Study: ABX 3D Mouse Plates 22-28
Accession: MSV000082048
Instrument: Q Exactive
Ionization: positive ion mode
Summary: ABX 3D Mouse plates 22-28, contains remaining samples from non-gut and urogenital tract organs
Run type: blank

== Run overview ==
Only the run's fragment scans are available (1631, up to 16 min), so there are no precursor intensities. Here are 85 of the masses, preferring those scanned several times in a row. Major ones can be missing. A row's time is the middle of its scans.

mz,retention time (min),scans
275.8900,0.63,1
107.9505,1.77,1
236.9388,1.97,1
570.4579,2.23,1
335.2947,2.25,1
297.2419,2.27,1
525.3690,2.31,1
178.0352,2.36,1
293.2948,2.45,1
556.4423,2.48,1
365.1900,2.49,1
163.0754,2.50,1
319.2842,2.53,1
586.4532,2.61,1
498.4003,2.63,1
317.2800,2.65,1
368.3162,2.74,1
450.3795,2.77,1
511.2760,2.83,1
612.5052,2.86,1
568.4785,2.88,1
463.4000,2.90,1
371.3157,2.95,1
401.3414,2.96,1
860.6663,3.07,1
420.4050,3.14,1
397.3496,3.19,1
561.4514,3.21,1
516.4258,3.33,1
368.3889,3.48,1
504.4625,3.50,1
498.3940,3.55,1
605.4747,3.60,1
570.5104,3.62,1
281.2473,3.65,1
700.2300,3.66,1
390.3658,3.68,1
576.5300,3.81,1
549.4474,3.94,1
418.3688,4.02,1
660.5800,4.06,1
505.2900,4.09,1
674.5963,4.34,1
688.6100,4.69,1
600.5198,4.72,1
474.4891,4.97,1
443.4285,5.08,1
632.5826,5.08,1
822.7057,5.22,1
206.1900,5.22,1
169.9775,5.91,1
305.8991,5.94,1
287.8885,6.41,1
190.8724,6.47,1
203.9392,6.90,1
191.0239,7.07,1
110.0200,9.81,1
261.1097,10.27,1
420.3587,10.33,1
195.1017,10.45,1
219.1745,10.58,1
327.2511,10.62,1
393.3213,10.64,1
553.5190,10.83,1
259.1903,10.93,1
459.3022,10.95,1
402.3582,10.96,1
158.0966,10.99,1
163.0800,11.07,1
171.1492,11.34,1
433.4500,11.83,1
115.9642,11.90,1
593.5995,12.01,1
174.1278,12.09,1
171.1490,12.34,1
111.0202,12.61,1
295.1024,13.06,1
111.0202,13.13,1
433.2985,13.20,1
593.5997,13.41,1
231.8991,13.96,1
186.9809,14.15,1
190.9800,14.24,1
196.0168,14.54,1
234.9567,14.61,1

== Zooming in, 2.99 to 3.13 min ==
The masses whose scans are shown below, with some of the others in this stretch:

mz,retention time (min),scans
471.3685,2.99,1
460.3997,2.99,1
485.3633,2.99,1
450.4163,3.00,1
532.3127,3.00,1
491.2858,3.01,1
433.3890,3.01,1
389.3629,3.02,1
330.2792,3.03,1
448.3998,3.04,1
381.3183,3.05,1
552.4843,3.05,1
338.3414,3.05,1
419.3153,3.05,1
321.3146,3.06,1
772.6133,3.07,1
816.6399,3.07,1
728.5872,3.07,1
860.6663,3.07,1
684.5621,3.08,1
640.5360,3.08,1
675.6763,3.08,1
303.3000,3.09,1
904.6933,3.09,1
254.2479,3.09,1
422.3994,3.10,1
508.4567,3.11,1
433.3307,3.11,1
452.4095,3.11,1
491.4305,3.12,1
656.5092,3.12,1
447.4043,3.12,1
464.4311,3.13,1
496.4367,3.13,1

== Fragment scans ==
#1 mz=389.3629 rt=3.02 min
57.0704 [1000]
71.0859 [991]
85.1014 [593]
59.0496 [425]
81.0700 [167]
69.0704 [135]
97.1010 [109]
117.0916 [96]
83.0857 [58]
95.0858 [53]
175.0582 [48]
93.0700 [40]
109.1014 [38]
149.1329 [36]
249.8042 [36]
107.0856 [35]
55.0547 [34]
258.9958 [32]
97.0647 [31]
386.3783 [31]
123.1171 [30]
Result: Likely formula C23H48O4 ([M+H]+, ion C23H49O4+). (p = 0.97).
Possible structures for C23H48O4 [M+H]+ (probability): CCCCCCCCCCCCCCOCC(C)OCC(C)OCC(C)O 18% | 2-[2-(2-tetradecoxypropoxy)propoxy]propan-1-ol, CCCCCCCCCCCCCCOC(C)COC(C)COC(C)CO 6% | something else 76%
Peak assignments: 117.0916 = C6H13O2+ | 97.1010 = C7H13+ | 95.0858 = C7H11+ | 93.0700 = C7H9+ | 85.1014 = C6H13+ | 83.0857 = C6H11+ | 81.0700 = C6H9+ | 71.0859 = C5H11+ | 69.0704 = C5H9+ | 59.0496 = C3H7O+ | 57.0704 = C4H9+

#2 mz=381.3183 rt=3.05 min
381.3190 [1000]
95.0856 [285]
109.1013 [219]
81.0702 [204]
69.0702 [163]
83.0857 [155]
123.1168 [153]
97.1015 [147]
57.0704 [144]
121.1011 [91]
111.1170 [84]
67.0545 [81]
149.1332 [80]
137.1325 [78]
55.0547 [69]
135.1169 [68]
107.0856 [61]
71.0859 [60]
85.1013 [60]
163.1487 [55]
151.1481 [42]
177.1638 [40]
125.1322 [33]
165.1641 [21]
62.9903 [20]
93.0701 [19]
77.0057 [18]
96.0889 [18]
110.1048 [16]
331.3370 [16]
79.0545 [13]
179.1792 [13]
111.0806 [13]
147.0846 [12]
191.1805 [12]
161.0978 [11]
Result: Small ions: 165.1641 C12H21+, 163.1487 C12H19+, 151.1481 C11H19+, 149.1332 C11H17+, 137.1325 C10H17+, 135.1169 C10H15+, 125.1322 C9H17+, 123.1168 C9H15+, 121.1011 C9H13+, 111.1170 C8H15+, 109.1013 C8H13+, 107.0856 C8H11+, 97.1015 C7H13+, 95.0856 C7H11+, 93.0701 C7H9+, 85.1013 C6H13+, 83.0857 C6H11+, 81.0702 C6H9+, 71.0859 C5H11+, 69.0702 C5H9+, 67.0545 C5H7+, 57.0704 C4H9+, 55.0547 C4H7+. Tentative formulas, best first: C24H45OS+ 0.44. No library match.

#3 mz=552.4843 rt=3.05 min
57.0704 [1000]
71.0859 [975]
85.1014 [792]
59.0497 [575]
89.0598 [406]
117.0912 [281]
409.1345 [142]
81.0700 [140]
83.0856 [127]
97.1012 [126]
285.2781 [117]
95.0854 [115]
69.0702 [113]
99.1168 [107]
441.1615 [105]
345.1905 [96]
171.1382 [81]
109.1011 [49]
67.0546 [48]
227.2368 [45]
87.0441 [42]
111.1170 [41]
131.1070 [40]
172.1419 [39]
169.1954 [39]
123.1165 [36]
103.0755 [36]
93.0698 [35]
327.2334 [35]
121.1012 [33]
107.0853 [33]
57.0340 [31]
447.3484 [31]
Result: Likely formula C30H62O7 ([M+NH4]+, ion C30H66NO7+). (p = 0.79). Class: Organooxygen compounds.
Possible structures for C30H62O7 [M+NH4]+ (probability): CCCCCCCCCCCCOCC(C)OCC(C)OCC(C)OCC(C)OCC(C)OCC(C)O 38% | CCCCCCCCCCCCCCCOCC(C)OCC(C)OCC(C)OCCOCCOCCO 5% | something else 57%
Peak assignments: 285.2781 = C18H37O2+ | 227.2368 = C15H31O+ | 171.1382 = C10H19O2+ | 131.1070 = C7H15O2+ | 117.0912 = C6H13O2+ | 111.1170 = C8H15+ | 109.1011 = C8H13+ | 99.1168 = C7H15+ | 97.1012 = C7H13+ | 95.0854 = C7H11+ | 87.0441 = C4H7O2+ | 85.1014 = C6H13+ | 83.0856 = C6H11+ | 81.0700 = C6H9+ | 71.0859 = C5H11+ | 69.0702 = C5H9+ | 67.0546 = C5H7+ | 59.0497 = C3H7O+ | 57.0704 = C4H9+

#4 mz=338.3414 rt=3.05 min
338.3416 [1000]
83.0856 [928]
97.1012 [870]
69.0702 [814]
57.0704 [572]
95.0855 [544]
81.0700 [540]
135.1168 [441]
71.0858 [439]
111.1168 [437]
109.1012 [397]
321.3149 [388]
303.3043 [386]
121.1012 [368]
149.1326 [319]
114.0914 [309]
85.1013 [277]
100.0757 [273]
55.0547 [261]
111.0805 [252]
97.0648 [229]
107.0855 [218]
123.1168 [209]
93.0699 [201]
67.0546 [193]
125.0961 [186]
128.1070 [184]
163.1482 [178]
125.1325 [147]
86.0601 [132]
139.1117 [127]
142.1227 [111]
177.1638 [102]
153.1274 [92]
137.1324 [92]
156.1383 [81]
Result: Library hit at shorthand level: FA 22:1 amide | C22H43NO | [M+H]+. Belongs to fatty acid amide.
Peak assignments: 338.3416 = precursor | 321.3149 = C22H41O+ (loss of NH3) | 303.3043 = C22H39+ (loss of H2O + NH3) | 177.1638 = C13H21+ | 163.1482 = C12H19+ | 156.1383 = C9H18NO+ | 149.1326 = C11H17+ | 142.1227 = C8H16NO+ | 139.1117 = C9H15O+ | 137.1324 = C10H17+ | 135.1168 = C10H15+ | 128.1070 = C7H14NO+ | 125.1325 = C9H17+ | 125.0961 = C8H13O+ | 123.1168 = C9H15+ | 121.1012 = C9H13+ | 114.0914 = C6H12NO+ | 111.1168 = C8H15+ | 111.0805 = C7H11O+ | 109.1012 = C8H13+ | 107.0855 = C8H11+ | 100.0757 = C5H10NO+ | 97.1012 = C7H13+ | 97.0648 = C6H9O+ | 95.0855 = C7H11+ | 93.0699 = C7H9+ | 86.0601 = C4H8NO+ | 85.1013 = C6H13+ | 83.0856 = C6H11+ | 81.0700 = C6H9+ | 71.0858 = C5H11+ | 69.0702 = C5H9+ | 67.0546 = C5H7+ | 57.0704 = C4H9+ | 55.0547 = C4H7+

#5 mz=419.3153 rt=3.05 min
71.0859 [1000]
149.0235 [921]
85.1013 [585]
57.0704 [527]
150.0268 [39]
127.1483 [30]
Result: Composition C26H43O4+; not identified further. (p = 1.00). Class: Benzene and substituted derivatives.
Peak assignments: 149.0235 = C8H5O3+ | 85.1013 = C6H13+ | 71.0859 = C5H11+ | 57.0704 = C4H9+

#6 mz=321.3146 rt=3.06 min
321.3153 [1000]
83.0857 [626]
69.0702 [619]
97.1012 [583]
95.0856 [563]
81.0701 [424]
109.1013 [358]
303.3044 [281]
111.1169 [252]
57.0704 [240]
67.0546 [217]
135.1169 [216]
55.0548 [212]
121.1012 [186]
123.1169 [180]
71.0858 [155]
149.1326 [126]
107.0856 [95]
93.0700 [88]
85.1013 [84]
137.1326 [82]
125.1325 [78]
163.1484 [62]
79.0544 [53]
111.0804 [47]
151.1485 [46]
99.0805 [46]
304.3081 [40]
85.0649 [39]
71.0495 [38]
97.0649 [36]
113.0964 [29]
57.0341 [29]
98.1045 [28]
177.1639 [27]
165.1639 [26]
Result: Comes out with scan 4, and the two masses fit one molecule, C22H43NO, as [M+H]+ there and [M+H-NH3]+ here. The ion is then C22H41O+.
Peak assignments: 321.3153 = precursor | 303.3044 = C22H39+ (loss of H2O) | 177.1639 = C13H21+ | 165.1639 = C12H21+ | 163.1484 = C12H19+ | 151.1485 = C11H19+ | 149.1326 = C11H17+ | 137.1326 = C10H17+ | 135.1169 = C10H15+ | 125.1325 = C9H17+ | 123.1169 = C9H15+ | 121.1012 = C9H13+ | 113.0964 = C7H13O+ | 111.1169 = C8H15+ | 111.0804 = C7H11O+ | 109.1013 = C8H13+ | 107.0856 = C8H11+ | 99.0805 = C6H11O+ | 97.1012 = C7H13+ | 97.0649 = C6H9O+ | 95.0856 = C7H11+ | 93.0700 = C7H9+ | 85.1013 = C6H13+ | 85.0649 = C5H9O+ | 83.0857 = C6H11+ | 81.0701 = C6H9+ | 79.0544 = C6H7+ | 71.0858 = C5H11+ | 71.0495 = C4H7O+ | 69.0702 = C5H9+ | 67.0546 = C5H7+ | 57.0704 = C4H9+ | 57.0341 = C3H5O+ | 55.0548 = C4H7+

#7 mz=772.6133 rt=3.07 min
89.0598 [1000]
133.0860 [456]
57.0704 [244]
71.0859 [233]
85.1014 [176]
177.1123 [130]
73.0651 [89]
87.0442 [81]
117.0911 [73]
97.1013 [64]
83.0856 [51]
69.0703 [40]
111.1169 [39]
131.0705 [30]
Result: [M+NH4]+ of C40H82O12; a weak lead is CCCCCCCCCCCCCCCCCCOCCOCCOCCOCCOCCOCCOCCOCCOCCOCCOCCO or something close to it. (p = 0.59). Class: Organooxygen compounds.
Peak assignments: 177.1123 = C8H17O4+ | 133.0860 = C6H13O3+ | 117.0911 = C6H13O2+ | 97.1013 = C7H13+ | 89.0598 = C4H9O2+ | 87.0442 = C4H7O2+ | 85.1014 = C6H13+ | 83.0856 = C6H11+ | 73.0651 = C4H9O+ | 71.0859 = C5H11+ | 57.0704 = C4H9+

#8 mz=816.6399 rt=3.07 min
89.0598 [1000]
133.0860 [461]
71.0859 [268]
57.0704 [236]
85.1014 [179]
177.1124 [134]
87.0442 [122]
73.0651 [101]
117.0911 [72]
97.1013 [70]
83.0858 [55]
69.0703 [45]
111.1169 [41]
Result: Likely formula C42H86O13 ([M+NH4]+, ion C42H90NO13+). (p = 0.98). Class: Organooxygen compounds.
Possible structures for C42H86O13 [M+NH4]+ (probability): CCCCCCCCCCCCCCCCCCOCCOCCOCCOCCOCCOCCOCCOCCOCCOCCOCCOCCO 49% | something else 51%
Peak assignments: 177.1124 = C8H17O4+ | 133.0860 = C6H13O3+ | 117.0911 = C6H13O2+ | 111.1169 = C8H15+ | 97.1013 = C7H13+ | 89.0598 = C4H9O2+ | 87.0442 = C4H7O2+ | 85.1014 = C6H13+ | 83.0858 = C6H11+ | 73.0651 = C4H9O+ | 71.0859 = C5H11+ | 69.0703 = C5H9+ | 57.0704 = C4H9+

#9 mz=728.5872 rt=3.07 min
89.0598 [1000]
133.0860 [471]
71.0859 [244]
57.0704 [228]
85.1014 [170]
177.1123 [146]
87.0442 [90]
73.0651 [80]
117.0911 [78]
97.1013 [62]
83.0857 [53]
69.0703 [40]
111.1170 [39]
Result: [M+NH4]+ of C38H78O11; a weak lead is CCCCCCCCCCCCCCCCCCOCCOCCOCCOCCOCCOCCOCCOCCOCCOCCO or something close to it. (p = 0.70).
Peak assignments: 117.0911 = C6H13O2+ | 97.1013 = C7H13+ | 87.0442 = C4H7O2+ | 85.1014 = C6H13+ | 83.0857 = C6H11+ | 73.0651 = C4H9O+ | 71.0859 = C5H11+ | 69.0703 = C5H9+ | 57.0704 = C4H9+

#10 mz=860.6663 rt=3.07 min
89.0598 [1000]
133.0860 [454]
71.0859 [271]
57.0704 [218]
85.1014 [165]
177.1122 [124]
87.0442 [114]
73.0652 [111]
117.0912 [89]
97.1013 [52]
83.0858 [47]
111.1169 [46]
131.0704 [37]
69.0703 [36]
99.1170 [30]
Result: [M+NH4]+ of C44H90O14; a weak lead is CCCCCCCCCCCCCCCCCCOCCOCCOCCOCCOCCOCCOCCOCCOCCOCCOCCOCCOCCO or something close to it. (p = 0.58). Class: Organooxygen compounds.
Peak assignments: 177.1122 = C8H17O4+ | 133.0860 = C6H13O3+ | 117.0912 = C6H13O2+ | 111.1169 = C8H15+ | 97.1013 = C7H13+ | 89.0598 = C4H9O2+ | 87.0442 = C4H7O2+ | 85.1014 = C6H13+ | 83.0858 = C6H11+ | 73.0652 = C4H9O+ | 71.0859 = C5H11+ | 57.0704 = C4H9+

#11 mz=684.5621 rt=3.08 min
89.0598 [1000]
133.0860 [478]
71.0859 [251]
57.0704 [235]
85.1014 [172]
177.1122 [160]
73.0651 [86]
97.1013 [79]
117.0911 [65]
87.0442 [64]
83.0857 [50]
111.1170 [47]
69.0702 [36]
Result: [M+NH4]+ of C36H74O10; a weak lead is CCCCCCCCCCCCCCCCCCOCCOCCOCCOCCOCCOCCOCCOCCOCCO or something close to it. (p = 0.56).
Peak assignments: 117.0911 = C6H13O2+ | 111.1170 = C8H15+ | 97.1013 = C7H13+ | 87.0442 = C4H7O2+ | 85.1014 = C6H13+ | 83.0857 = C6H11+ | 73.0651 = C4H9O+ | 71.0859 = C5H11+ | 57.0704 = C4H9+

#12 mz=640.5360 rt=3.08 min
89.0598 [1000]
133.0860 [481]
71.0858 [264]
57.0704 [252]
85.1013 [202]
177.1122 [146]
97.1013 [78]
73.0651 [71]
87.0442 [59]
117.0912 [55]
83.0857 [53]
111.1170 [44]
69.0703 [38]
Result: [M+NH4]+ of C34H70O9; a weak lead is CCCCCCCCCCCCCCCCCCOCCOCCOCCOCCOCCOCCOCCOCCO or something close to it. (p = 0.62). Class: Organooxygen compounds.
Peak assignments: 117.0912 = C6H13O2+ | 111.1170 = C8H15+ | 97.1013 = C7H13+ | 87.0442 = C4H7O2+ | 85.1013 = C6H13+ | 83.0857 = C6H11+ | 73.0651 = C4H9O+ | 71.0858 = C5H11+ | 57.0704 = C4H9+

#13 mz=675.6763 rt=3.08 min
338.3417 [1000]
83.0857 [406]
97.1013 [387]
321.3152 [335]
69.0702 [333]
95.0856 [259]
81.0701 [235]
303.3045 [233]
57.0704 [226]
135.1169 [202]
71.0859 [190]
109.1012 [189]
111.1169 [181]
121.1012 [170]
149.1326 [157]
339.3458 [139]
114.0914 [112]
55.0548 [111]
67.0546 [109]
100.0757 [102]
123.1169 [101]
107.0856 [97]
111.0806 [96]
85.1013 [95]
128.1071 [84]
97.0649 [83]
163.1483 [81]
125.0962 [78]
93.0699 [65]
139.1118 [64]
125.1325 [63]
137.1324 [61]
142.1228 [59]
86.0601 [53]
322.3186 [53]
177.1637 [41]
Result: Elutes with scan 4, and the two masses fit one molecule, C22H43NO, as [M+H]+ there and [2M+H]+ here. So this ion is probably C44H87N2O2+.
Peak assignments: 338.3417 = C22H44NO+ | 321.3152 = C22H41O+ | 303.3045 = C22H39+ | 177.1637 = C13H21+ | 163.1483 = C12H19+ | 149.1326 = C11H17+ | 142.1228 = C8H16NO+ | 139.1118 = C9H15O+ | 137.1324 = C10H17+ | 135.1169 = C10H15+ | 128.1071 = C7H14NO+ | 125.1325 = C9H17+ | 125.0962 = C8H13O+ | 123.1169 = C9H15+ | 121.1012 = C9H13+ | 114.0914 = C6H12NO+ | 111.1169 = C8H15+ | 111.0806 = C7H11O+ | 109.1012 = C8H13+ | 107.0856 = C8H11+ | 100.0757 = C5H10NO+ | 97.1013 = C7H13+ | 97.0649 = C6H9O+ | 95.0856 = C7H11+ | 93.0699 = C7H9+ | 86.0601 = C4H8NO+ | 85.1013 = C6H13+ | 83.0857 = C6H11+ | 81.0701 = C6H9+ | 71.0859 = C5H11+ | 69.0702 = C5H9+ | 67.0546 = C5H7+ | 57.0704 = C4H9+ | 55.0548 = C4H7+

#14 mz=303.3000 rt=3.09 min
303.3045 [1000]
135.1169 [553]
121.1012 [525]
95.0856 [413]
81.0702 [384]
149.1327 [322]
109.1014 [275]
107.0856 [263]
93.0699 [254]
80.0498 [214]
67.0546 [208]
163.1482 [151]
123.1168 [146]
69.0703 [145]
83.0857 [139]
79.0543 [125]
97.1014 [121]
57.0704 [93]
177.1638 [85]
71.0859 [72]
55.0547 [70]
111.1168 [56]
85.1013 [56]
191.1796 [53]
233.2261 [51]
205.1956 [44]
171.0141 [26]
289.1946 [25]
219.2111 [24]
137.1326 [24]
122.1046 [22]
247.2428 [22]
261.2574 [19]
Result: Small ions: 97.1014 C7H13+, 95.0856 C7H11+, 93.0699 C7H9+, 85.1013 C6H13+, 83.0857 C6H11+, 81.0702 C6H9+, 80.0498 C5H6N+, 79.0543 C6H7+, 71.0859 C5H11+, 69.0703 C5H9+, 67.0546 C5H7+, 57.0704 C4H9+, 55.0547 C4H7+. Tentative formulas, best first: C17H39N2O2+ 0.28. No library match.

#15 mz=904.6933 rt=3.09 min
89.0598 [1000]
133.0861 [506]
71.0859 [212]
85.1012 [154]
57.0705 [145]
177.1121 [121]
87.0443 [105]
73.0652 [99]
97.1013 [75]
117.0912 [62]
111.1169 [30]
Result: Likely formula C46H94O15 ([M+NH4]+, ion C46H98NO15+). (p = 0.94). Class: Organooxygen compounds.
Possible structures for C46H94O15 [M+NH4]+ (probability): CCCCCCCCCCCCCCCCCCOCCOCCOCCOCCOCCOCCOCCOCCOCCOCCOCCOCCOCCOCCO 49% | something else 51%
Peak assignments: 177.1121 = C8H17O4+ | 133.0861 = C6H13O3+ | 117.0912 = C6H13O2+ | 97.1013 = C7H13+ | 89.0598 = C4H9O2+ | 87.0443 = C4H7O2+ | 85.1012 = C6H13+ | 73.0652 = C4H9O+ | 71.0859 = C5H11+ | 57.0705 = C4H9+

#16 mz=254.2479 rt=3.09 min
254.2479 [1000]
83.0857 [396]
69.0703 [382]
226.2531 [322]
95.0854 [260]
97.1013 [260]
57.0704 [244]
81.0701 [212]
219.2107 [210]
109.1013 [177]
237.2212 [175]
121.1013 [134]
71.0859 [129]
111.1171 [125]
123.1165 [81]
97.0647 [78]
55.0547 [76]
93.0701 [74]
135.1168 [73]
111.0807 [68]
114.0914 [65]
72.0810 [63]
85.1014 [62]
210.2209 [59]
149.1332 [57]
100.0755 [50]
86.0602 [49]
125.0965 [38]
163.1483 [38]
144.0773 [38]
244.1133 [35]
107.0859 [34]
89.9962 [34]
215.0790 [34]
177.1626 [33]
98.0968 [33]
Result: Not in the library, but it fragments like FA 18:1 amide offset by -28.0313 = -C2H4. That gives C16H31NO ([M+H]+). Reads as C2H4 fewer (chain two carbons shorter). Treat the relationship as a lead only.
Peak assignments: 254.2479 = precursor | 237.2212 = C16H29O+ (loss of NH3) | 219.2107 = C16H27+ (loss of H2O + NH3) | 135.1168 = C10H15+ | 125.0965 = C8H13O+ | 123.1165 = C9H15+ | 121.1013 = C9H13+ | 114.0914 = C6H12NO+ | 111.1171 = C8H15+ | 111.0807 = C7H11O+ | 109.1013 = C8H13+ | 107.0859 = C8H11+ | 100.0755 = C5H10NO+ | 97.1013 = C7H13+ | 97.0647 = C6H9O+ | 95.0854 = C7H11+ | 93.0701 = C7H9+ | 86.0602 = C4H8NO+ | 85.1014 = C6H13+ | 83.0857 = C6H11+ | 81.0701 = C6H9+ | 72.0810 = C4H10N+ | 71.0859 = C5H11+ | 69.0703 = C5H9+ | 57.0704 = C4H9+ | 55.0547 = C4H7+

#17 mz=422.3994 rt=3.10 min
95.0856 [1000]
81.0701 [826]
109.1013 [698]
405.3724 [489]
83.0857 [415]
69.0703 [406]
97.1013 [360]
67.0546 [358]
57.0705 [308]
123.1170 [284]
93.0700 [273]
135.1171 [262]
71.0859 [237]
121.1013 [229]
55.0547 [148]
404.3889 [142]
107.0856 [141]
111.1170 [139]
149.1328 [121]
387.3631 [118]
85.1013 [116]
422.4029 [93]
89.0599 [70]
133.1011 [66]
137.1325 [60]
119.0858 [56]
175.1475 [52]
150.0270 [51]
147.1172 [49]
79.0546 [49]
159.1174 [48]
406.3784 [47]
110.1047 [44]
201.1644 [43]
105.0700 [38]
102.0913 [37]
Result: Formula only (level 4): ion C27H52NO2+; adduct uncertain.
Peak assignments: 422.4029 = precursor | 405.3724 = C27H49O2+ (loss of NH3) | 404.3889 = C27H50NO+ (loss of H2O) | 387.3631 = C27H47O+ (loss of H2O + NH3) | 201.1644 = C15H21+ | 175.1475 = C13H19+ | 159.1174 = C12H15+ | 149.1328 = C11H17+ | 147.1172 = C11H15+ | 137.1325 = C10H17+ | 135.1171 = C10H15+ | 133.1011 = C10H13+ | 123.1170 = C9H15+ | 121.1013 = C9H13+ | 119.0858 = C9H11+ | 111.1170 = C8H15+ | 109.1013 = C8H13+ | 107.0856 = C8H11+ | 97.1013 = C7H13+ | 95.0856 = C7H11+ | 93.0700 = C7H9+ | 85.1013 = C6H13+ | 83.0857 = C6H11+ | 81.0701 = C6H9+ | 79.0546 = C6H7+ | 71.0859 = C5H11+ | 69.0703 = C5H9+ | 67.0546 = C5H7+ | 57.0705 = C4H9+ | 55.0547 = C4H7+

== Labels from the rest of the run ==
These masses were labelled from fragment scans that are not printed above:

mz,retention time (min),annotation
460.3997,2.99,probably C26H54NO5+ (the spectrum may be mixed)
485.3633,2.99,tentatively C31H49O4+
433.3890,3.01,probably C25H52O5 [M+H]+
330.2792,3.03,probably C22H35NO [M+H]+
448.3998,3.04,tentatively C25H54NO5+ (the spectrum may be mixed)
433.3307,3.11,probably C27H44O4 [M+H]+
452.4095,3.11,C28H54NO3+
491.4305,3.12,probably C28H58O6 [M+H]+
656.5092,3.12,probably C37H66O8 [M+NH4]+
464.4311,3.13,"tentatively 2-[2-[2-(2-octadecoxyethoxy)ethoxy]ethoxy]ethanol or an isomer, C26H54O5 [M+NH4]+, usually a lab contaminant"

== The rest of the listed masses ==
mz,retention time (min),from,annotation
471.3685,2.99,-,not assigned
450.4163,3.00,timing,probably [M+NH4]+ of the molecule that gives 433.3890 (C25H52O5)
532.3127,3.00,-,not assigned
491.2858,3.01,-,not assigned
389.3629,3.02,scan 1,probably C23H48O4 [M+H]+
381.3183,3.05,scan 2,not assigned
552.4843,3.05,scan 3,"probably C30H62O7 [M+NH4]+, in a PEG-type series, so probably a contaminant"
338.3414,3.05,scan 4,"putatively FA 22:1 amide, C22H43NO [M+H]+, usually a lab contaminant"
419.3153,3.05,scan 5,C26H43O4+
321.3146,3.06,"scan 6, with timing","probably [M+H-NH3]+ of the molecule that gives 338.3414 (putatively FA 22:1 amide), usually a lab contaminant"
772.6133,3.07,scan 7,"tentatively CCCCCCCCCCCCCCCCCCOCCOCCOCCOCCOCCOCCOCCOCCOCCOCCOCCO or an isomer, C40H82O12 [M+NH4]+, usually a lab contaminant"
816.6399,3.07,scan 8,"probably C42H86O13 [M+NH4]+, in a PEG-type series, so probably a contaminant"
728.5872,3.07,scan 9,"tentatively CCCCCCCCCCCCCCCCCCOCCOCCOCCOCCOCCOCCOCCOCCOCCOCCO or an isomer, C38H78O11 [M+NH4]+, usually a lab contaminant"
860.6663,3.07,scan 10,"tentatively CCCCCCCCCCCCCCCCCCOCCOCCOCCOCCOCCOCCOCCOCCOCCOCCOCCOCCOCCO or an isomer, C44H90O14 [M+NH4]+, usually a lab contaminant"
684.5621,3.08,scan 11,"tentatively CCCCCCCCCCCCCCCCCCOCCOCCOCCOCCOCCOCCOCCOCCOCCO or an isomer, C36H74O10 [M+NH4]+, usually a lab contaminant"
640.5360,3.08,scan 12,"tentatively CCCCCCCCCCCCCCCCCCOCCOCCOCCOCCOCCOCCOCCOCCO or an isomer, C34H70O9 [M+NH4]+, usually a lab contaminant"
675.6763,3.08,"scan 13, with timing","probably [2M+H]+ of the molecule that gives 338.3414 (putatively FA 22:1 amide), usually a lab contaminant"
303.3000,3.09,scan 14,not assigned
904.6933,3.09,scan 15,"probably C46H94O15 [M+NH4]+, in a PEG-type series, so probably a contaminant"
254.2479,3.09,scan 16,probably C16H31NO [M+H]+
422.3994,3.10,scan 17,C27H52NO2+
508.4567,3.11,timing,probably [M+NH4]+ of the molecule that gives 491.4305 (C28H58O6)
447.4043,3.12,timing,"probably [M+H]+ of the molecule that gives 464.4311 (C26H54O5), usually a lab contaminant"
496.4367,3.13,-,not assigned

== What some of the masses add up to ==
- At 3.01 min, 2 masses probably come from one molecule, C25H52O5: 433.3890 [M+H]+ and 450.4163 [M+NH4]+.
- At 3.05 min, 3 masses probably come from one molecule, putatively FA 22:1 amide (C22H43NO), usually a lab contaminant: 338.3414 [M+H]+, 675.6763 [2M+H]+ and 321.3146 [M+H-NH3]+.
- At 3.12 min, 2 masses probably come from one molecule, C28H58O6: 491.4305 [M+H]+ and 508.4567 [M+NH4]+.
- At 3.13 min, 2 masses probably come from one molecule, tentatively 2-[2-[2-(2-octadecoxyethoxy)ethoxy]ethoxy]ethanol or an isomer (C26H54O5), usually a lab contaminant: 464.4311 [M+NH4]+ and 447.4043 [M+H]+.